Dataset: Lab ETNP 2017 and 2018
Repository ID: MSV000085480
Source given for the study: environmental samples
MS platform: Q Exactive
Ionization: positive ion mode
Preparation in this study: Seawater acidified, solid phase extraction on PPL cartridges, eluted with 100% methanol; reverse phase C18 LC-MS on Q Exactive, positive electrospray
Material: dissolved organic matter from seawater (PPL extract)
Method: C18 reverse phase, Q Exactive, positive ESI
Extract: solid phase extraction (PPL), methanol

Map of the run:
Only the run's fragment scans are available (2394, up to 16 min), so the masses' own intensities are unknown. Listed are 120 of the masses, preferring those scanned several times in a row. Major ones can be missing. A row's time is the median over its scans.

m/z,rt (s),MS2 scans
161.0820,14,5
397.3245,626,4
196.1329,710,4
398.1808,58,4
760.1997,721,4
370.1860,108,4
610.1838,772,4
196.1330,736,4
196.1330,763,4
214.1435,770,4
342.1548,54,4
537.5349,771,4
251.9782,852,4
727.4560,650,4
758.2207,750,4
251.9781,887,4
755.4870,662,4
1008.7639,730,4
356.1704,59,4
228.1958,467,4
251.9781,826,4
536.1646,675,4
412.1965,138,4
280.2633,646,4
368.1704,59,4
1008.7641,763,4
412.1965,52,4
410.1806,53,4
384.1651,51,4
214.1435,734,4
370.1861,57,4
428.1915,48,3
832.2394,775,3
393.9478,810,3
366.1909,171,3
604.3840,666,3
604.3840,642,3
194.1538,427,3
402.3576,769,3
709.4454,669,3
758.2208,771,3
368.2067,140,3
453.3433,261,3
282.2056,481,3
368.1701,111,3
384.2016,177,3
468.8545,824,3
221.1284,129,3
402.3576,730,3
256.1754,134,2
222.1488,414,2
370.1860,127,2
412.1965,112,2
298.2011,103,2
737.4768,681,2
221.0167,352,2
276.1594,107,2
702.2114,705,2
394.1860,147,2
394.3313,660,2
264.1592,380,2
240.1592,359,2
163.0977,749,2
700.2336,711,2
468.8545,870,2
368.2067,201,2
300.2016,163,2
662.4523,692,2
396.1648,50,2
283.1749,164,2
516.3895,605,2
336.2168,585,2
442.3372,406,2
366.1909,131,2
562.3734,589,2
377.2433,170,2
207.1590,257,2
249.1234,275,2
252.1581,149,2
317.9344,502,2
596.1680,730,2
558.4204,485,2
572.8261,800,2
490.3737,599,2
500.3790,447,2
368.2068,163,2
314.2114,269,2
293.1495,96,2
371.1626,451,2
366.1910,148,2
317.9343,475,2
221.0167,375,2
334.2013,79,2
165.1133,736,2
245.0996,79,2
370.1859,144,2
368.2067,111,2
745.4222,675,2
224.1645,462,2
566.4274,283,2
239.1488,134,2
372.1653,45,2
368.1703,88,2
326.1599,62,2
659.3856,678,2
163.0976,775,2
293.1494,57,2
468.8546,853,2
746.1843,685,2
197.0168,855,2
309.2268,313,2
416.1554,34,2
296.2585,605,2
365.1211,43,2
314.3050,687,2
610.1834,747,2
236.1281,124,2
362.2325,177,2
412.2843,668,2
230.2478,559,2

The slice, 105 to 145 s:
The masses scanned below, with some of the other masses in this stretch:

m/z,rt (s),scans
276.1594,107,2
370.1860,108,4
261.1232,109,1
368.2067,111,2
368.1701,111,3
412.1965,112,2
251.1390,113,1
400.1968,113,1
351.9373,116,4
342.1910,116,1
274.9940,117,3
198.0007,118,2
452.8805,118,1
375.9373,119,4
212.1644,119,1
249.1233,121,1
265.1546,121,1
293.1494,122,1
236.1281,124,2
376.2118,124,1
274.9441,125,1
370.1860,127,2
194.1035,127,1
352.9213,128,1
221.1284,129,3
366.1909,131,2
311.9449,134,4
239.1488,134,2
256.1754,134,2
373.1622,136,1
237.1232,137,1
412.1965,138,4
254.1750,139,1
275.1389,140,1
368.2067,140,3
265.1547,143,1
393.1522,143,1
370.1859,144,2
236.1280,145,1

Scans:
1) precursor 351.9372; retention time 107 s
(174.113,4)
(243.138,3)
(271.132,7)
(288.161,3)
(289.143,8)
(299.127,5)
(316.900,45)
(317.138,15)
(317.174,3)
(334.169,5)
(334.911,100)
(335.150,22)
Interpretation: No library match. No formula scored well. Precursor loses NH3 to 334.911, H2O + NH3 to 316.900.

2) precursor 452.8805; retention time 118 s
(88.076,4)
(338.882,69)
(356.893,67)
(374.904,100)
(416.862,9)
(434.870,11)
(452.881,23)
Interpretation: Likely inorganic or metal-containing ion. Confidence 0.80.

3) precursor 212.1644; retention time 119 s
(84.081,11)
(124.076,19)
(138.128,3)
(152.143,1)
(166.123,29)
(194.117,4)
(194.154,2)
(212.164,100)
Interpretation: Composition C12H22NO2+; not identified further. Confidence 0.99.
Peaks:
- m/z 84.081 C5H10N+
- m/z 124.076 C7H10NO+ (loss of C5H12O)
- m/z 138.128 C9H16N+ (loss of C3H6O2)
- m/z 166.123 C10H16NO+ (loss of C2H6O)
- m/z 194.154 C12H20NO+ (loss of H2O)
- m/z 212.164 precursor

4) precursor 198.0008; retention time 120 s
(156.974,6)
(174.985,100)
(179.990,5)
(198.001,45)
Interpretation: Likely metal adduct ion. Confidence 0.51.

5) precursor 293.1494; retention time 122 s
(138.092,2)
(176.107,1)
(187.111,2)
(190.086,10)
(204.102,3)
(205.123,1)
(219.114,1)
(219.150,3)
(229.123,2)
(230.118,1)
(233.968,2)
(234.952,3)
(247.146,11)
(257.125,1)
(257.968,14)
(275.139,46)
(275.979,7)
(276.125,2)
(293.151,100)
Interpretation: Ion C15H21N2O4+, likely [M+H]+ of C15H20N2O4; structure open. Confidence 0.84.
Peaks:
- m/z 138.092 C8H12NO+
- m/z 187.111 C13H15O+
- m/z 190.086 C11H12NO2+
- m/z 204.102 C12H14NO2+ (loss of C3H7NO2)
- m/z 219.150 C13H19N2O+ (loss of C2H2O3)
- m/z 275.139 C15H19N2O3+ (loss of H2O)
- m/z 293.151 precursor

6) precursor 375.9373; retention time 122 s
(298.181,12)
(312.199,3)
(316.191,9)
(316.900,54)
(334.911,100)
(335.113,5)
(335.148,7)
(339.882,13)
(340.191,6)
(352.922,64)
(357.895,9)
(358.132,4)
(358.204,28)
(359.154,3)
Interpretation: Likely inorganic or metal-containing ion. Confidence 0.80.

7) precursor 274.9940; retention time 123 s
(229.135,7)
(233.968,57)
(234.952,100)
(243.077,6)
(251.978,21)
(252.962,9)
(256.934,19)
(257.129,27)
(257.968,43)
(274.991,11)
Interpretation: Likely inorganic or metal-containing ion. Confidence 0.80.

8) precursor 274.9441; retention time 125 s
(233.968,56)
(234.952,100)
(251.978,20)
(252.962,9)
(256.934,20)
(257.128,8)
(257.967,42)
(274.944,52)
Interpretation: Likely inorganic or metal-containing ion. Confidence 0.80.

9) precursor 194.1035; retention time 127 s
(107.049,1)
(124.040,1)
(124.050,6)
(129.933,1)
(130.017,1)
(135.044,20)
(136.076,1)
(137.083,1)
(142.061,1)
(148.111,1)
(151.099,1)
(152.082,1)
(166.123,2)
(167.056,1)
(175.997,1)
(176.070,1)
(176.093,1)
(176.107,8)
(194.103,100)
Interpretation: Tentative composition C8H12N5O+. This scan alone may not settle the call.

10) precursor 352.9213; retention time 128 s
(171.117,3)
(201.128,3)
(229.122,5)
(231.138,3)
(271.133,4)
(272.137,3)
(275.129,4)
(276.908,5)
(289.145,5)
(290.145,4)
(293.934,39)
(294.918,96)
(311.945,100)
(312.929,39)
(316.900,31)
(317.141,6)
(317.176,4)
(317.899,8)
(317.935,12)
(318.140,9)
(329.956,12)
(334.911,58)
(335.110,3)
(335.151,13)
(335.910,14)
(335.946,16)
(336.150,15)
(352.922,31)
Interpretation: Likely inorganic or metal-containing ion. Confidence 0.80.

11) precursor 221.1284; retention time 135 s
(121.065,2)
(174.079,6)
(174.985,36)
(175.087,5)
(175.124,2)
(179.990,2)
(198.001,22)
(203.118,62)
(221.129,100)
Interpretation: Ion C12H17N2O2+, likely [M+H]+ of C12H16N2O2; structure open. Confidence 0.83.
Peaks:
- m/z 175.087 C10H11N2O+ (loss of C2H6O)
- m/z 203.118 C12H15N2O+ (loss of H2O)
- m/z 221.129 precursor

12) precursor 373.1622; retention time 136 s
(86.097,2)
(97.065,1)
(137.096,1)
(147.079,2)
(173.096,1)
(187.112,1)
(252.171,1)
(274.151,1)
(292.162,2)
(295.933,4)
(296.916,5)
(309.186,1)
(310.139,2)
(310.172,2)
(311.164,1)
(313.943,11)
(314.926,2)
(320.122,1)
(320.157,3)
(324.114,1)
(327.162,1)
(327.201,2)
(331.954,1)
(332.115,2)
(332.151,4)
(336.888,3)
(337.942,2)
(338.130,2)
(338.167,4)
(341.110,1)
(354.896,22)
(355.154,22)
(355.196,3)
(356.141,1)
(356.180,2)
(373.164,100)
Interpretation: Ion C19H26NaO6+, likely [M+Na]+ of C19H26O6; structure open.

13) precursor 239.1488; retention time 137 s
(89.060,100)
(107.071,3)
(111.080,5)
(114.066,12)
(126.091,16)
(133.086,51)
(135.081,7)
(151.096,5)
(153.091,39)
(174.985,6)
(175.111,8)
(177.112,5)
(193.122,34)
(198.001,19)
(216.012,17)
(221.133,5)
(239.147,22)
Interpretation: [M+H]+ of C10H22O6; a weak lead is pentaethylene glycol, OCCOCCOCCOCCOCCO or something close to it. Confidence 0.58.
Possible structures for C10H22O6 [M+H]+ (probability):
- pentaethylene glycol, OCCOCCOCCOCCOCCO 0.21
- other 0.79
Peaks:
- m/z 89.060 C4H9O2+
- m/z 111.080 C7H11O+
- m/z 133.086 C6H13O3+
- m/z 135.081 C9H11O+
- m/z 151.096 C6H15O4+ (loss of C4H8O2)
- m/z 153.091 C9H13O2+
- m/z 177.112 C8H17O4+ (loss of C2H6O2)
- m/z 239.147 precursor

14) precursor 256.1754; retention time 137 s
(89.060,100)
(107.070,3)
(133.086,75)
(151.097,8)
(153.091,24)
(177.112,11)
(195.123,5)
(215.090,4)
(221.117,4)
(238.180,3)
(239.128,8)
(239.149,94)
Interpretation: Elutes with scan 13, and together they fit one molecule, C10H22O6, as [M+H]+ there and [M+NH4]+ here. [M+NH4]+ of C10H22O6, probably pentaethylene glycol, OCCOCCOCCOCCOCCO. Confidence 0.90. Likely class: Organooxygen compounds.
Possible structures for C10H22O6 [M+NH4]+ (probability):
- pentaethylene glycol, OCCOCCOCCOCCOCCO 0.90
- other 0.10
Peaks:
- m/z 89.060 C4H9O2+
- m/z 133.086 C6H13O3+
- m/z 151.097 C6H15O4+
- m/z 153.091 C9H13O2+
- m/z 177.112 C8H17O4+
- m/z 195.123 C8H19O5+ (loss of C2H7NO)
- m/z 239.149 C10H23O6+ (loss of NH3)

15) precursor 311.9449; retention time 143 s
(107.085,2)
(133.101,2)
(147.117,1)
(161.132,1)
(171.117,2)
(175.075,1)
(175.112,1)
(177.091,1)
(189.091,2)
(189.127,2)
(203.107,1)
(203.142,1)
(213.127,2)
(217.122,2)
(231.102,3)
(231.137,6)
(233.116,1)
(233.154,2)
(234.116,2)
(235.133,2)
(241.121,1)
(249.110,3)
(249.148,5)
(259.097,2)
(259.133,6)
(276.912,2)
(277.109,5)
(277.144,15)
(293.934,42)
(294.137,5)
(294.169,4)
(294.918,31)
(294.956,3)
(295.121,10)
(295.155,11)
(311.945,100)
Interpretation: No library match. No formula scored well. Precursor loses NH3 to 294.918, H2O to 293.934.

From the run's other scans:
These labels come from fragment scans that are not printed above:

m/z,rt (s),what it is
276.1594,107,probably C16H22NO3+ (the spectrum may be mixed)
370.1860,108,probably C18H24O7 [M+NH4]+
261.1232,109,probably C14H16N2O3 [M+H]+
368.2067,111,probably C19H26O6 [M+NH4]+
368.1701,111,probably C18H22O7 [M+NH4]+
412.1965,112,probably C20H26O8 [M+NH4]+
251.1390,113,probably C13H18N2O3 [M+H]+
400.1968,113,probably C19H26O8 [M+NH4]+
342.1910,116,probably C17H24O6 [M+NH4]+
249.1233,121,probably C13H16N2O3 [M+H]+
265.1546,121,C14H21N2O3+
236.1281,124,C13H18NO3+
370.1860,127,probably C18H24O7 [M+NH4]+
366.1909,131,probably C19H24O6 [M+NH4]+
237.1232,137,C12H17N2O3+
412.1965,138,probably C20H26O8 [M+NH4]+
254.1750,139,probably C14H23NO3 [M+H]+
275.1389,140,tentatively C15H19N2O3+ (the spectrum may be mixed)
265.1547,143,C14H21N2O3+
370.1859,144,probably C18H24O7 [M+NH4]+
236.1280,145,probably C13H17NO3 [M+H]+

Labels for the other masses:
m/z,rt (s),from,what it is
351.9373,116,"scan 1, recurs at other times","not assigned (perhaps background, or a peak's tail)"
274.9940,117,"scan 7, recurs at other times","probably an inorganic or metal-containing ion (perhaps background, or a peak's tail)"
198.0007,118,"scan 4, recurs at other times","probably a metal adduct ion (perhaps background, or a peak's tail)"
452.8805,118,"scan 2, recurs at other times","probably an inorganic or metal-containing ion (perhaps background, or a peak's tail)"
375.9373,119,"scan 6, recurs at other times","probably an inorganic or metal-containing ion (perhaps background, or a peak's tail)"
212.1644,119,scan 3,C12H22NO2+
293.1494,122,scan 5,probably C15H20N2O4 [M+H]+
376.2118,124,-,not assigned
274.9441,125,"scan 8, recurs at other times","probably an inorganic or metal-containing ion (perhaps background, or a peak's tail)"
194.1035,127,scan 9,tentatively C8H12N5O+
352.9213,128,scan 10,probably an inorganic or metal-containing ion
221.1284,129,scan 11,probably C12H16N2O2 [M+H]+
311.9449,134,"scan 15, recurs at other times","not assigned (perhaps background, or a peak's tail)"
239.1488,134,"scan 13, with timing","probably [M+H]+ of the molecule that gives 256.1754 (likely pentaethylene glycol), usually a lab contaminant"
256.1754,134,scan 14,"likely pentaethylene glycol, C10H22O6 [M+NH4]+, usually a lab contaminant"
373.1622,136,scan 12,probably C19H26O6 [M+Na]+
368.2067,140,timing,probably [M+NH4]+ of the molecule that gives 373.1622 (C19H26O6)
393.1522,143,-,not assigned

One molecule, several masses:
- At 134 s, 2 masses probably come from one molecule, likely pentaethylene glycol (C10H22O6), usually a lab contaminant: 256.1754 [M+NH4]+ and 239.1488 [M+H]+.
- At 136 s, 2 masses probably come from one molecule, C19H26O6: 373.1622 [M+Na]+ and 368.2067 [M+NH4]+.